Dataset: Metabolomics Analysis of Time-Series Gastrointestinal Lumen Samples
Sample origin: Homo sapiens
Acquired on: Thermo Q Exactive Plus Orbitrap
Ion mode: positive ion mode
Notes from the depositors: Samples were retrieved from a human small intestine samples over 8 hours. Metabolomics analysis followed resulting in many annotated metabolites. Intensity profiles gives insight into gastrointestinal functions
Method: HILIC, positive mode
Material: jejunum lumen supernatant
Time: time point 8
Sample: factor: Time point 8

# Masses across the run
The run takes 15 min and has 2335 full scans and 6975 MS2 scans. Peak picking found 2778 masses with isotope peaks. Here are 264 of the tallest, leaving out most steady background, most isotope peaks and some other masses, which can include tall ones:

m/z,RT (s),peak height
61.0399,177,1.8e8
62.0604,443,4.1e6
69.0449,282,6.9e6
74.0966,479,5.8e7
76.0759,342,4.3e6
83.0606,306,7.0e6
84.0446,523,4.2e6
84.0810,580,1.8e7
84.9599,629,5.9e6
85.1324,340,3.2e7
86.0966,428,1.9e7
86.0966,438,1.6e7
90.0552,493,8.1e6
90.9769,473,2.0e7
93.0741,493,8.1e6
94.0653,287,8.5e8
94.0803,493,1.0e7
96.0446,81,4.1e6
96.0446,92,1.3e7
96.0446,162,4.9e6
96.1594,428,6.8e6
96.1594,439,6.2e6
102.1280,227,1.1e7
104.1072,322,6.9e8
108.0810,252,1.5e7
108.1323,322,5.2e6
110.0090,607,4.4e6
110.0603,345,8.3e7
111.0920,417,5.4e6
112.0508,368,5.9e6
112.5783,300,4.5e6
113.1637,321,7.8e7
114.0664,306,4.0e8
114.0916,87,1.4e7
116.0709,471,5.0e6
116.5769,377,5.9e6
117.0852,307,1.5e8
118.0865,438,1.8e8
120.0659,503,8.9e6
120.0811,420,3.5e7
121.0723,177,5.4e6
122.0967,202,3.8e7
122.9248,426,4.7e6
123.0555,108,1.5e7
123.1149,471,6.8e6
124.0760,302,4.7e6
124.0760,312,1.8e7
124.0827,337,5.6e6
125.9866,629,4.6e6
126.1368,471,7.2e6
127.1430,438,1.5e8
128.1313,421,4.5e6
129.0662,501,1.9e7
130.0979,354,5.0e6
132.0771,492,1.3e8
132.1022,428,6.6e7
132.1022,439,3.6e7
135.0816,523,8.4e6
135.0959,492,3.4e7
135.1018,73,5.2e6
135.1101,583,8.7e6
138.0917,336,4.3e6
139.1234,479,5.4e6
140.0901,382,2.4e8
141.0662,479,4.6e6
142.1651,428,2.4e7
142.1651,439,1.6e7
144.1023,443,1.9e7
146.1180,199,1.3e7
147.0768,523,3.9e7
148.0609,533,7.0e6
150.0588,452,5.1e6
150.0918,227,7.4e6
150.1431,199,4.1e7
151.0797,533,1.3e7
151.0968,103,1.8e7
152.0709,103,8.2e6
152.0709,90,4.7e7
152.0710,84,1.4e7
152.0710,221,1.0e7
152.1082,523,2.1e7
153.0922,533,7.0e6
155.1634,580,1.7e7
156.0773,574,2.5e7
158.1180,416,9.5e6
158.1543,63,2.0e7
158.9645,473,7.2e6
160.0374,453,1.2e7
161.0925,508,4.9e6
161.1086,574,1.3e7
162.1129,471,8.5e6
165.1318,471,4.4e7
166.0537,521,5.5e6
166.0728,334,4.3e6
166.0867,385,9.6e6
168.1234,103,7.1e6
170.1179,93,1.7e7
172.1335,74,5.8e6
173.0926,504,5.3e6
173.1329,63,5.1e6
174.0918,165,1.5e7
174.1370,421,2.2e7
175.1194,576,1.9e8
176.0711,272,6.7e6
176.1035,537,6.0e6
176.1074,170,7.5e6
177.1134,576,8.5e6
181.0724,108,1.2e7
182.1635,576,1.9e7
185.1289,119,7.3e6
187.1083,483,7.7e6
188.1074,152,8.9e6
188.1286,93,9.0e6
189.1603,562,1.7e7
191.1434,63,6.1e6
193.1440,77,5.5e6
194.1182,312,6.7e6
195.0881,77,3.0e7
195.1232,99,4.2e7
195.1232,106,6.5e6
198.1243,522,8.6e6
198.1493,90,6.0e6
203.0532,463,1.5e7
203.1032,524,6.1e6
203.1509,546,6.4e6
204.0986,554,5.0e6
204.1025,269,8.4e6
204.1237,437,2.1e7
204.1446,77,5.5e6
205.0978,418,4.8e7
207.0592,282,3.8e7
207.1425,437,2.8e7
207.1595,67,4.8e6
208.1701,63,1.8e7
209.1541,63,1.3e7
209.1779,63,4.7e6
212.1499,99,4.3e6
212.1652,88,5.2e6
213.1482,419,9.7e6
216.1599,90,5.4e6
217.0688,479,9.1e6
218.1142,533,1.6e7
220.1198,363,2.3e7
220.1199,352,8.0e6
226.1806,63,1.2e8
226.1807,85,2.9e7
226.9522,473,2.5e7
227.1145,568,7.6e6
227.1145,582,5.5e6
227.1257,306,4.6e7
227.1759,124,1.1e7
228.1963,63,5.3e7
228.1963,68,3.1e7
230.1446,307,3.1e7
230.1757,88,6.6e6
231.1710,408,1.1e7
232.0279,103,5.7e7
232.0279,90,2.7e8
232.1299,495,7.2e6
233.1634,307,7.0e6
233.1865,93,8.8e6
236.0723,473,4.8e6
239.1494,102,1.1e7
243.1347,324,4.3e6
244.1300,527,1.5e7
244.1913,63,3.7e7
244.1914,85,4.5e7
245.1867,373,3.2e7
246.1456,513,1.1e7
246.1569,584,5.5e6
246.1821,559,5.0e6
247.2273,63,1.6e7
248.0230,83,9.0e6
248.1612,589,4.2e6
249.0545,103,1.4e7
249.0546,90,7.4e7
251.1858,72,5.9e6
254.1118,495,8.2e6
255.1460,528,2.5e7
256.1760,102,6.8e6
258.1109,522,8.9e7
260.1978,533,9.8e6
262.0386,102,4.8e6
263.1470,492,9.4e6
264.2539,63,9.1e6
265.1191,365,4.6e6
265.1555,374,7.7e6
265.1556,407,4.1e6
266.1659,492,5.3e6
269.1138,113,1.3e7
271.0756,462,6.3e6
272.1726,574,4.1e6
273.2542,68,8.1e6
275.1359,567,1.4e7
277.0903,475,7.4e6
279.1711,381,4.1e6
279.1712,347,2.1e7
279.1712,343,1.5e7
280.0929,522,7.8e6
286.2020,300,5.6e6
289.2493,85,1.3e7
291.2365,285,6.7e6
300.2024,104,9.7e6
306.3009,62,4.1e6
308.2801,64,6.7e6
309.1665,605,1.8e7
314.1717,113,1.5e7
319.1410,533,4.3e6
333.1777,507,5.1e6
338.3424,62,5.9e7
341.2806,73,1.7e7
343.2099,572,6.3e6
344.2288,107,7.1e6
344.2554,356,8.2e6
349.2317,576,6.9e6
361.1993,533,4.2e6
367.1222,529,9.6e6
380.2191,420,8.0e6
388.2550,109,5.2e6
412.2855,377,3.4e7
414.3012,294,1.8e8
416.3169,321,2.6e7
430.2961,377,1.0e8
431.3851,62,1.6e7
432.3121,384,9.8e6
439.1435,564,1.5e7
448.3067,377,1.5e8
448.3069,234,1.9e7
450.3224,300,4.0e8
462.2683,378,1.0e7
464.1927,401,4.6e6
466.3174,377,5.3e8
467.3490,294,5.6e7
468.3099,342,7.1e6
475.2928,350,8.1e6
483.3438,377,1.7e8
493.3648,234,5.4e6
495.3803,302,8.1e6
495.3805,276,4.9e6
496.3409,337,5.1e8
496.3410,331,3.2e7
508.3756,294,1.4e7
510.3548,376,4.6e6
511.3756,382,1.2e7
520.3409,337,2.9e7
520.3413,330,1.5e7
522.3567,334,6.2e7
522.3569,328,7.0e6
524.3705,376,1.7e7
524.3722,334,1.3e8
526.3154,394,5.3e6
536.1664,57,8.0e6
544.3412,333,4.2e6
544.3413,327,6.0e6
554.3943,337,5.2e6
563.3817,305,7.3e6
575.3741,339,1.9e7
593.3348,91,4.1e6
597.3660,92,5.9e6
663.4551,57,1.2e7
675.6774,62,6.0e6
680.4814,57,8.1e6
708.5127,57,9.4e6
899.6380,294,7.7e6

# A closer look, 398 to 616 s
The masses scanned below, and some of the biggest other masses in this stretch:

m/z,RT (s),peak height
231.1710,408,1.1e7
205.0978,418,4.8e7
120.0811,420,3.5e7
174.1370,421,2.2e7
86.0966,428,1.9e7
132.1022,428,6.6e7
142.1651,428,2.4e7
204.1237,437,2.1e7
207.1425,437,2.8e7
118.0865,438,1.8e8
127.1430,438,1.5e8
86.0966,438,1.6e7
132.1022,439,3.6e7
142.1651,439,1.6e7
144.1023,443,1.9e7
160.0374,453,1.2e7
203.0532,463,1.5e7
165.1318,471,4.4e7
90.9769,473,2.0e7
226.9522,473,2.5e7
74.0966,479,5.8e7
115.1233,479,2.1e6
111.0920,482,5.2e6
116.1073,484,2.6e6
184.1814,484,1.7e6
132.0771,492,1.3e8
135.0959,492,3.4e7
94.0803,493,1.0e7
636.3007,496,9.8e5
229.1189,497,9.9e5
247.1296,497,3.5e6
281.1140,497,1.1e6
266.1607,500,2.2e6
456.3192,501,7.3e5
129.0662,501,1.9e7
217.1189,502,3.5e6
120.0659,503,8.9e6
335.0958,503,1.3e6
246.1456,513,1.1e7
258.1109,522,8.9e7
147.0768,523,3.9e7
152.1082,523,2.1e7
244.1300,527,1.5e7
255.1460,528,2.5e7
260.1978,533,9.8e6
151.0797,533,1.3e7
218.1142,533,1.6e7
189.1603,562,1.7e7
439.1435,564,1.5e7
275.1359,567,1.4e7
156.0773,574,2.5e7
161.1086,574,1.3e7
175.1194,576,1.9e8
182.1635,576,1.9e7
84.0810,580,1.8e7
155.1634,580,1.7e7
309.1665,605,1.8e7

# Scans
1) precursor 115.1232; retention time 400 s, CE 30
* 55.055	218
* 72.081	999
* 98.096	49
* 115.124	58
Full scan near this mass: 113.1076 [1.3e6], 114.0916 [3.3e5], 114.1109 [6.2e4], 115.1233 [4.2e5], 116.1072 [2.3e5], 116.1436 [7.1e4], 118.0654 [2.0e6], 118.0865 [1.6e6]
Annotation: Ion C6H15N2+, likely [M+H]+ of C6H14N2; structure open. Confidence 0.74.
Structure candidates for C6H14N2 [M+H]+, most likely first: 2,4,5-trimethylimidazolidine, CC1NC(C)C(C)N1: 0.04; 2-methyl-1,3-diazepane, CC1NCCCCN1: 0.04; N'-ethenylbutane-1,4-diamine, C=CNCCCCN: 0.04; 2-(aziridin-1-yl)-2-methylpropan-1-amine, CC(C)(CN)N1CC1: 0.03; other: 0.85
Peaks: 55.055 C4H7+ (loss of C2H8N2); 72.081 C4H10N+ (loss of C2H5N); 98.096 C6H12N+ (loss of NH3); 115.124 C6H15N2+ precursor

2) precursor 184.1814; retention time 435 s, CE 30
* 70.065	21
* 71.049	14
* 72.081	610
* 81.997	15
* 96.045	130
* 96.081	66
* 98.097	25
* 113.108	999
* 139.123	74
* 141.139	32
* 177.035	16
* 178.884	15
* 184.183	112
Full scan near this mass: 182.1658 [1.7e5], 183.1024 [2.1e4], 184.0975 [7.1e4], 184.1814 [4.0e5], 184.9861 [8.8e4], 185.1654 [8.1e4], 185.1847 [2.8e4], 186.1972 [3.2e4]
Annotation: Composition C10H22N3+; not identified further. Confidence 1.00.
Peaks: 72.081 C4H10N+; 96.081 C6H10N+ (loss of C4H12N2); 113.108 C6H13N2+ (loss of C4H9N); 139.123 C8H15N2+ (loss of C2H7N); 184.183 C10H22N3+ precursor

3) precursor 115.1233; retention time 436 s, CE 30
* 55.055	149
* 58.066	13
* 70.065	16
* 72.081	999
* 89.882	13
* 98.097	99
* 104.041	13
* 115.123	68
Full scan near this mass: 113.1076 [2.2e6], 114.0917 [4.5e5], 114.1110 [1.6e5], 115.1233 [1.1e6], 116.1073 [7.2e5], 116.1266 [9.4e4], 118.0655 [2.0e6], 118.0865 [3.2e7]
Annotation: Ion C6H15N2+, likely [M+H]+ of C6H14N2; structure open. Confidence 0.74.
Structure candidates for C6H14N2 [M+H]+, most likely first: 2,4,5-trimethylimidazolidine, CC1NC(C)C(C)N1: 0.04; 2-methyl-1,3-diazepane, CC1NCCCCN1: 0.04; N'-ethenylbutane-1,4-diamine, C=CNCCCCN: 0.04; 2-(aziridin-1-yl)-2-methylpropan-1-amine, CC(C)(CN)N1CC1: 0.03; other: 0.85
Peaks: 55.055 C4H7+ (loss of C2H8N2); 72.081 C4H10N+ (loss of C2H5N); 98.097 C6H12N+ (loss of NH3); 115.123 C6H15N2+ precursor

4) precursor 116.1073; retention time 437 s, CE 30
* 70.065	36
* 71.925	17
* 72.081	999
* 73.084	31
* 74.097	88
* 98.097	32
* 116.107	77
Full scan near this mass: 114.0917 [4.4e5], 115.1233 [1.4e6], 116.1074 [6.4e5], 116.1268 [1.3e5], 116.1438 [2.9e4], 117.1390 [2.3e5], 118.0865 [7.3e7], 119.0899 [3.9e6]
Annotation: Composition C6H14NO+; not identified further. Confidence 1.00.
Peaks: 72.081 C4H10N+ (loss of C2H4O); 74.097 C4H12N+ (loss of C2H2O); 116.107 C6H14NO+ precursor

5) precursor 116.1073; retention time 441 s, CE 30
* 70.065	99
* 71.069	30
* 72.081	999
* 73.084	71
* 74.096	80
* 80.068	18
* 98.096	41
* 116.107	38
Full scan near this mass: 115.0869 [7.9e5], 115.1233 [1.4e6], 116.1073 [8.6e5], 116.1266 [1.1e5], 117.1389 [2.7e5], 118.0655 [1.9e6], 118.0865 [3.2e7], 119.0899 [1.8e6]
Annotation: Composition C6H14NO+; not identified further. Confidence 1.00.
Peaks: 70.065 C4H8N+ (loss of C2H6O); 72.081 C4H10N+ (loss of C2H4O); 74.096 C4H12N+ (loss of C2H2O); 98.096 C6H12N+ (loss of H2O); 116.107 C6H14NO+ precursor

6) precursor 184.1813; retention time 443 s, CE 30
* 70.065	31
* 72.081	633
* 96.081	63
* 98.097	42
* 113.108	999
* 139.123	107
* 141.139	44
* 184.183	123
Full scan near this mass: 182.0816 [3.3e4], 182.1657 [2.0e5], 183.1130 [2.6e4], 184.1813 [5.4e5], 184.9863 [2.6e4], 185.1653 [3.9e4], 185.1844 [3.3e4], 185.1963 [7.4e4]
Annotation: Composition C10H22N3+; not identified further. Confidence 1.00.
Peaks: 72.081 C4H10N+; 96.081 C6H10N+ (loss of C4H12N2); 98.097 C6H12N+ (loss of C4H10N2); 113.108 C6H13N2+ (loss of C4H9N); 139.123 C8H15N2+ (loss of C2H7N); 141.139 C8H17N2+ (loss of C2H5N); 184.183 C10H22N3+ precursor

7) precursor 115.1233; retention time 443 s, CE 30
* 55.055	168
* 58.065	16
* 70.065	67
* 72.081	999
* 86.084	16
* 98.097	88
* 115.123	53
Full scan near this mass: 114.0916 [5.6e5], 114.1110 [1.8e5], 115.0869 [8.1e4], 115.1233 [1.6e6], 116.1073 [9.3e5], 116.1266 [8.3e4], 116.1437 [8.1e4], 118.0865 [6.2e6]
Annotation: Ion C6H15N2+, likely [M+H]+ of C6H14N2; structure open. Confidence 0.74.
Structure candidates for C6H14N2 [M+H]+, most likely first: 2,4,5-trimethylimidazolidine, CC1NC(C)C(C)N1: 0.04; 2-methyl-1,3-diazepane, CC1NCCCCN1: 0.04; N'-ethenylbutane-1,4-diamine, C=CNCCCCN: 0.04; 2-(aziridin-1-yl)-2-methylpropan-1-amine, CC(C)(CN)N1CC1: 0.03; other: 0.85
Peaks: 55.055 C4H7+ (loss of C2H8N2); 70.065 C4H8N+ (loss of C2H7N); 72.081 C4H10N+ (loss of C2H5N); 98.097 C6H12N+ (loss of NH3); 115.123 C6H15N2+ precursor

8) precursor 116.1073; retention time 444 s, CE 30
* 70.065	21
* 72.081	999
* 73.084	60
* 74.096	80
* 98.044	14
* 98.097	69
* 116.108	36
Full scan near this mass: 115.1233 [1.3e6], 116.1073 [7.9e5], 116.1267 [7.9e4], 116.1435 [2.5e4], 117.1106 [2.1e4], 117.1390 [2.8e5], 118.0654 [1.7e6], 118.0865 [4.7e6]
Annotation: Composition C6H14NO+; not identified further. Confidence 1.00.
Peaks: 72.081 C4H10N+ (loss of C2H4O); 74.096 C4H12N+ (loss of C2H2O); 98.097 C6H12N+ (loss of H2O); 116.108 C6H14NO+ precursor

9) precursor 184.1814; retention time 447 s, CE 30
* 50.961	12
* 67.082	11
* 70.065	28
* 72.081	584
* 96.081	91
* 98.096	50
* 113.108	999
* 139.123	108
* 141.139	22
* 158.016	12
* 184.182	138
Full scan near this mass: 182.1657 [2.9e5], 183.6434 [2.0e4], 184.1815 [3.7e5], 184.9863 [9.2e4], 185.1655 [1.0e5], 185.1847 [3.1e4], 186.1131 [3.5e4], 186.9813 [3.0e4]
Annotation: Composition C10H22N3+; not identified further. Confidence 1.00.
Peaks: 72.081 C4H10N+; 96.081 C6H10N+ (loss of C4H12N2); 98.096 C6H12N+ (loss of C4H10N2); 113.108 C6H13N2+ (loss of C4H9N); 139.123 C8H15N2+ (loss of C2H7N); 184.182 C10H22N3+ precursor

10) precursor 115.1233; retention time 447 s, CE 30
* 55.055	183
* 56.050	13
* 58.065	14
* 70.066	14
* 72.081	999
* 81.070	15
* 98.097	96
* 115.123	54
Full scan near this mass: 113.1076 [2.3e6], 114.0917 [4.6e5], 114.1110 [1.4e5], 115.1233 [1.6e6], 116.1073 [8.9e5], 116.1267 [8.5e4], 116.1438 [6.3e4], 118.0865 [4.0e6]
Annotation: Ion C6H15N2+, likely [M+H]+ of C6H14N2; structure open. Confidence 0.74.
Structure candidates for C6H14N2 [M+H]+, most likely first: 2,4,5-trimethylimidazolidine, CC1NC(C)C(C)N1: 0.04; 2-methyl-1,3-diazepane, CC1NCCCCN1: 0.04; N'-ethenylbutane-1,4-diamine, C=CNCCCCN: 0.04; 2-(aziridin-1-yl)-2-methylpropan-1-amine, CC(C)(CN)N1CC1: 0.03; other: 0.85
Peaks: 55.055 C4H7+ (loss of C2H8N2); 72.081 C4H10N+ (loss of C2H5N); 98.097 C6H12N+ (loss of NH3); 115.123 C6H15N2+ precursor

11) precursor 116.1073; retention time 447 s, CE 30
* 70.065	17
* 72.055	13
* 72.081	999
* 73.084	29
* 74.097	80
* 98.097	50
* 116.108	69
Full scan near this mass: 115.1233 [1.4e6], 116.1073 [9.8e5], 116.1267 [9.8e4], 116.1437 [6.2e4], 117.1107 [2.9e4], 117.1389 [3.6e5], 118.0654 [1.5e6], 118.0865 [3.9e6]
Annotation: Composition C6H14NO+; not identified further. Confidence 1.00.
Peaks: 72.081 C4H10N+ (loss of C2H4O); 74.097 C4H12N+ (loss of C2H2O); 98.097 C6H12N+ (loss of H2O); 116.108 C6H14NO+ precursor

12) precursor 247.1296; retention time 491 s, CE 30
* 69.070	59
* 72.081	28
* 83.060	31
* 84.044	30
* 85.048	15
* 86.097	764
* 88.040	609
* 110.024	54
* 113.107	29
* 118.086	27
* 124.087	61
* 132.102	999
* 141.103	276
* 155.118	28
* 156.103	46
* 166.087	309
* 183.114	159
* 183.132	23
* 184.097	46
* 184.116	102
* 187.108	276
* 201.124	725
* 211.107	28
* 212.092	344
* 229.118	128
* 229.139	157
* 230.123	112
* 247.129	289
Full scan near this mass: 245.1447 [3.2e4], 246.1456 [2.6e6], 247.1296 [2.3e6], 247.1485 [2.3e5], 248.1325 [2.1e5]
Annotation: C10H18N2O5, [M+H]+: aspartylleucine or an isomer (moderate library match). CC(C)CC(NC(=O)C(N)CC(=O)O)C(=O)O. Class: Organic acids and derivatives > Carboxylic acids and derivatives.
Peaks: 69.070 C5H9+; 72.081 C4H10N+; 84.044 C4H6NO+; 86.097 C5H12N+; 88.040 C3H6NO2+; 110.024 C5H4NO2+; 113.107 C6H13N2+; 132.102 C6H14NO2+; 141.103 C7H13N2O+; 155.118 C8H15N2O+ (loss of C2H4O4); 156.103 C8H14NO2+ (loss of C2H5NO3); 166.087 C9H12NO2+; 183.114 C9H15N2O2+ (loss of CH2O2 + H2O); 184.097 C9H14NO3+ (loss of CH5NO2); 187.108 C8H15N2O3+ (loss of C2H4O2); 201.124 C9H17N2O3+ (loss of CH2O2); 212.092 C10H14NO4+ (loss of H2O + NH3); 229.118 C10H17N2O4+ (loss of H2O); 247.129 C10H19N2O5+ precursor

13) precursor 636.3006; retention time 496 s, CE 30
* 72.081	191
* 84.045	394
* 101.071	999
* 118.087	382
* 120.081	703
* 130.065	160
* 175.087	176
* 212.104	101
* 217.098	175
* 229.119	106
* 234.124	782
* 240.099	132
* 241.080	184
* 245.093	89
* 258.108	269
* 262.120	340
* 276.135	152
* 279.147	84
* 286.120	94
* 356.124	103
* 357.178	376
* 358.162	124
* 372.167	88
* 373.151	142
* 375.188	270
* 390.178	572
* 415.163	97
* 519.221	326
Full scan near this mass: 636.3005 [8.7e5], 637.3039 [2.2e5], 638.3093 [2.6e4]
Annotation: Ion C28H42N7O10+, likely [M+H]+ of C28H41N7O10; structure open. Confidence 1.00. Class: Carboxylic acids and derivatives.
Structure candidates for C28H41N7O10 [M+H]+, most likely first: CC(C)C(NC(=O)C(CCC(=O)O)NC(=O)C(CCC(N)=O)NC(=O)C(Cc1ccccc1)NC(=O)C(N)CC(N)=O)C(=O)O (in silico): 0.22; other: 0.78
Peaks: 72.081 C4H10N+; 84.045 C4H6NO+; 101.071 C4H9N2O+; 118.087 C5H12NO2+; 120.081 C8H10N+; 130.065 C9H8N+; 175.087 C10H11N2O+; 212.104 C9H14N3O3+; 217.098 C12H13N2O2+; 234.124 C12H16N3O2+; 245.093 C13H13N2O3+; 258.108 C8H14N6O4+•; 262.120 C13H16N3O3+; 276.135 C14H18N3O3+; 286.120 C15H16N3O3+; 356.124 C18H18N3O5+; 357.178 C15H25N4O6+; 375.188 C15H27N4O7+; 390.178 C18H24N5O5+; 415.163 C20H23N4O6+; 519.221 C23H31N6O8+

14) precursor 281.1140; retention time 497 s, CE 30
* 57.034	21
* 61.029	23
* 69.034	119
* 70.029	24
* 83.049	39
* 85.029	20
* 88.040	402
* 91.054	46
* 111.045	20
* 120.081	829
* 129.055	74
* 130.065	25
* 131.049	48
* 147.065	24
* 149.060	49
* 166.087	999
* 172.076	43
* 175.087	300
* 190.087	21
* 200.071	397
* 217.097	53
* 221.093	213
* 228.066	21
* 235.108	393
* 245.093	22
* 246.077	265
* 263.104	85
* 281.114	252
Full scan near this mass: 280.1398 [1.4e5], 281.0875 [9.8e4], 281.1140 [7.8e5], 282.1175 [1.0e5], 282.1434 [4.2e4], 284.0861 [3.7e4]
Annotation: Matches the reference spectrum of Asp-Phe. Formula C13H16N2O5, ion [M+H]+, structure c1(CC(NC(=O)C(N)CC(=O)O)C(=O)O)ccccc1.
Peaks: 70.029 C3H4NO+; 88.040 C3H6NO2+; 91.054 C7H7+ benzyl/tropylium; 120.081 C8H10N+ phenylalanine immonium; 130.065 C9H8N+; 131.049 C9H7O+; 149.060 C9H9O2+ from *C(Cc1ccccc1)C(=O)O; 166.087 C9H12NO2+ from *NC(Cc1ccccc1)C(=O)O; 172.076 C11H10NO+; 175.087 C10H11N2O+; 190.087 C11H12NO2+ (loss of C2H5NO3); 200.071 C12H10NO2+; 217.097 C12H13N2O2+ (loss of CH2O2 + H2O); 221.093 C11H13N2O3+ from *C(N)C(=O)NC(Cc1ccccc1)C(=O)O; 235.108 C12H15N2O3+ (loss of CH2O2); 245.093 C13H13N2O3+ (loss of 2 H2O); 246.077 C13H12NO4+ (loss of H2O + NH3); 281.114 C13H17N2O5+ precursor

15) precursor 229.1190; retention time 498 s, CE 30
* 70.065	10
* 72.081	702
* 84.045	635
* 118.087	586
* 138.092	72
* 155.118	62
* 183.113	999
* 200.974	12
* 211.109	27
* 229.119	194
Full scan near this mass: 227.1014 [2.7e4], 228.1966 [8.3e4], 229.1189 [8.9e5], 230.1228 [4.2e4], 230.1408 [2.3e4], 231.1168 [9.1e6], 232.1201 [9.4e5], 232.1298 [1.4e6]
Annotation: Elutes with scan 12, and the two masses fit one molecule, C10H18N2O5, as [M+H]+ there and [M+H-H2O]+ here. The ion is then C10H17N2O4+.
Peaks: 72.081 C4H10N+; 84.045 C4H6NO+; 118.087 C5H12NO2+; 138.092 C8H12NO+ (loss of C2H5NO3); 155.118 C8H15N2O+ (loss of C2H2O3); 183.113 C9H15N2O2+ (loss of CH2O2); 229.119 C10H17N2O4+ precursor

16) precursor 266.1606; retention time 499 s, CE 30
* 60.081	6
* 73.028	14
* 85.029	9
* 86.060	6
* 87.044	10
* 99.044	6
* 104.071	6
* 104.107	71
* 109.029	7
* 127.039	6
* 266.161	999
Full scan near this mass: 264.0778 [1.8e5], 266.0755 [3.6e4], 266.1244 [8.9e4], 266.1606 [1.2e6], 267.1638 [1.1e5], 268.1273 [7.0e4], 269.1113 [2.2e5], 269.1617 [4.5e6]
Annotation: Composition C11H24NO6+; not identified further. Confidence 0.99.
Peaks: 60.081 C3H10N+; 73.028 C3H5O2+; 85.029 C4H5O2+; 86.060 C4H8NO+; 87.044 C4H7O2+; 99.044 C5H7O2+; 104.071 C4H10NO2+; 104.107 C5H14NO+; 109.029 C6H5O2+; 127.039 C6H7O3+; 266.161 C11H24NO6+ precursor

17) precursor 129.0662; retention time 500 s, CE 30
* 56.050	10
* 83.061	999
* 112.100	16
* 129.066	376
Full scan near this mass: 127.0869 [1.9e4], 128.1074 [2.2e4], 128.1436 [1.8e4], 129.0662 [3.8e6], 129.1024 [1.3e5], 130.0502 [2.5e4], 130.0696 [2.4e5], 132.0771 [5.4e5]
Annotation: Ion C5H9N2O2+, likely [M+H]+ of C5H8N2O2; structure open. Confidence 0.96.
Structure candidates for C5H8N2O2 [M+H]+, most likely first: 3-methyl-4,5-dihydro-1H-pyrazole-5-carboxylic acid, CC1=NNC(C(=O)O)C1: 0.10; 2-Amino-4-cyanobutanoic acid, N#CCCC(N)C(=O)O: 0.06; 2-methyl-4,5-dihydro-1H-imidazole-5-carboxylic acid, CC1=NCC(C(=O)O)N1: 0.05; 1,4,5,6-tetrahydropyridazine-6-carboxylic acid, O=C(O)C1CCC=NN1: 0.04; other: 0.75
Peaks: 83.061 C4H7N2+ (loss of CH2O2); 129.066 C5H9N2O2+ precursor

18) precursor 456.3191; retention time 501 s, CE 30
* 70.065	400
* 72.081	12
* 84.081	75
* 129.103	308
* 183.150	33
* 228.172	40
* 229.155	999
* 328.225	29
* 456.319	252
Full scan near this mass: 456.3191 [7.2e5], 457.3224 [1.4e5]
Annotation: Composition C22H42N5O5+; not identified further. Confidence 0.99. Class: Carboxylic acids and derivatives.
Peaks: 70.065 C4H8N+; 84.081 C5H10N+; 129.103 C6H13N2O+; 229.155 C11H21N2O3+; 456.319 C22H42N5O5+ precursor

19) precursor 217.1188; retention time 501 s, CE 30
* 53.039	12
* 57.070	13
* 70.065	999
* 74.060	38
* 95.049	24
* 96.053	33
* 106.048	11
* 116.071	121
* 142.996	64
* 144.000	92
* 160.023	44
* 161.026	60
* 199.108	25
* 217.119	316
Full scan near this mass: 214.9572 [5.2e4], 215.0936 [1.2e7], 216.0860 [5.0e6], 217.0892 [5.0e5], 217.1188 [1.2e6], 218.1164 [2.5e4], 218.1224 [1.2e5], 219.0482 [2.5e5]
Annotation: Ion C9H17N2O4+, likely [M+H]+ of C9H16N2O4; structure open. Confidence 0.97. Class: Carboxylic acids and derivatives.
Structure candidates for C9H16N2O4 [M+H]+, most likely first: prolylthreonine, CC(O)C(NC(=O)C1CCCN1)C(=O)O: 0.47; H-thr-pro-oh, CC(O)C(N)C(=O)N1CCCC1C(=O)O: 0.04; other: 0.49
Peaks: 70.065 C4H8N+; 116.071 C5H10NO2+; 217.119 C9H17N2O4+ precursor

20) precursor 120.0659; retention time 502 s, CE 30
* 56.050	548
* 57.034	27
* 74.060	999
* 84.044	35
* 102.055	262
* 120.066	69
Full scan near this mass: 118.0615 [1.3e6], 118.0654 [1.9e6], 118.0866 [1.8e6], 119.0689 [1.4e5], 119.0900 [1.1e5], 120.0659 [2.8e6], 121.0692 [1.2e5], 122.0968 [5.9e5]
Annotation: Ion C4H10NO3+, likely [M+H]+ of C4H9NO3; structure open. Confidence 1.00. Class: Carboxylic acids and derivatives.
Structure candidates for C4H9NO3 [M+H]+, most likely first: threonine, CC(O)C(N)C(=O)O: 0.16; other: 0.84
Peaks: 56.050 C3H6N+ (loss of CH2O2 + H2O); 74.060 C3H8NO+ (loss of CH2O2); 102.055 C4H8NO2+ (loss of H2O); 120.066 C4H10NO3+ precursor

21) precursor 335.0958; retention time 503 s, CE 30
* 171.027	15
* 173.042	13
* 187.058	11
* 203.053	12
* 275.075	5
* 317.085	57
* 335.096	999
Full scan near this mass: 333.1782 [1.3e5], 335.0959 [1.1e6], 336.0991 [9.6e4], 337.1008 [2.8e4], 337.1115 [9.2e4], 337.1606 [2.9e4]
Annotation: Ion C11H20NaO10+, likely [M+Na]+ of C11H20O10; structure open. Confidence 0.99.
Peaks: 171.027 C5H8NaO5+; 173.042 C5H10NaO5+; 187.058 C6H12NaO5+; 203.053 C6H12NaO6+; 275.075 C9H16NaO8+ (loss of C2H4O2); 317.085 C11H18NaO9+ (loss of H2O); 335.096 C11H20NaO10+ precursor

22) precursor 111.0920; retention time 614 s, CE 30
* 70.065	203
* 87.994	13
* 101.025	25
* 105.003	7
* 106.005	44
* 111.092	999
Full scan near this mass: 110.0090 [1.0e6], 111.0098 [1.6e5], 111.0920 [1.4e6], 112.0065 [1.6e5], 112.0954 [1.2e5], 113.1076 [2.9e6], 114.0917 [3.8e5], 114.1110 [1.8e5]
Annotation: Composition C6H11N2+; not identified further. Confidence 1.00.
Peaks: 70.065 C4H8N+ (loss of C2H3N); 111.092 C6H11N2+ precursor

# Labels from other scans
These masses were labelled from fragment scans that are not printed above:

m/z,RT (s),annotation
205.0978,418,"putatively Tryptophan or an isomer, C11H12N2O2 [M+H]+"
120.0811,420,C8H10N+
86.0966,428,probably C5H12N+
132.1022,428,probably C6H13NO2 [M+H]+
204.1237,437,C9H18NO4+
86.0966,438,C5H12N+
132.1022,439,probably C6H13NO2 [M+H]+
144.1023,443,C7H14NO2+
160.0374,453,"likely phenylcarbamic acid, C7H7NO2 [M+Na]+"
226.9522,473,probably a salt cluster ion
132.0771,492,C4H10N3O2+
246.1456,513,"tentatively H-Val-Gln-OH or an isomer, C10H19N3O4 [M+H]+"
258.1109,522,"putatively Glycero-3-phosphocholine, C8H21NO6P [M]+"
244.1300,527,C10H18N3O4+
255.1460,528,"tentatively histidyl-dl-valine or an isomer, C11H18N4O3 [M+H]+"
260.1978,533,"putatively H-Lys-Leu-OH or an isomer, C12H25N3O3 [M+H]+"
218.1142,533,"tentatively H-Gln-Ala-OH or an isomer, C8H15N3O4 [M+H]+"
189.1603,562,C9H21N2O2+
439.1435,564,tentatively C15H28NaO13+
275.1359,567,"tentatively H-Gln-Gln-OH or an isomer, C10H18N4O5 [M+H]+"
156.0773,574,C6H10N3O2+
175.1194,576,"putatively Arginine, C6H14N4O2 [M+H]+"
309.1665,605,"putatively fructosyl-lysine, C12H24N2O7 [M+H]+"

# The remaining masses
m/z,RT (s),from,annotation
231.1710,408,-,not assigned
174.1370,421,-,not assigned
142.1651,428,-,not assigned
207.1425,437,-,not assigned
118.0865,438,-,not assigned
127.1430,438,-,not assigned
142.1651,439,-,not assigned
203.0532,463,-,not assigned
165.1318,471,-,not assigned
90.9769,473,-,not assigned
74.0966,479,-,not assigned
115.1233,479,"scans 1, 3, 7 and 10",probably C6H14N2 [M+H]+
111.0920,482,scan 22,C6H11N2+
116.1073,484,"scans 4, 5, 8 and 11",C6H14NO+
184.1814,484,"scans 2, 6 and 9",C10H22N3+
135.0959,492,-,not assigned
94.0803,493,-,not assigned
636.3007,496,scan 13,probably C28H41N7O10 [M+H]+
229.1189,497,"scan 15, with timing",probably [M+H-H2O]+ of the molecule that gives 247.1296 (tentatively aspartylleucine or an isomer)
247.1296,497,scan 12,"tentatively aspartylleucine or an isomer, C10H18N2O5 [M+H]+"
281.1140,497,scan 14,"putatively Asp-Phe, C13H16N2O5 [M+H]+"
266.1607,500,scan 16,C11H24NO6+
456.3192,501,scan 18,C22H42N5O5+
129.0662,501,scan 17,probably C5H8N2O2 [M+H]+
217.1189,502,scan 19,probably C9H16N2O4 [M+H]+
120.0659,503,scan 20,probably C4H9NO3 [M+H]+
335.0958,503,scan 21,probably C11H20O10 [M+Na]+
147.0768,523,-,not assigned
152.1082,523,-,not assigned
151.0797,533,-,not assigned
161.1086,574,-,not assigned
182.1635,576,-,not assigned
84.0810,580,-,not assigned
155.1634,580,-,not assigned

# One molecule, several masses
- At 497 s, 2 masses probably come from one molecule, tentatively aspartylleucine or an isomer (C10H18N2O5): 247.1296 [M+H]+ and 229.1189 [M+H-H2O]+.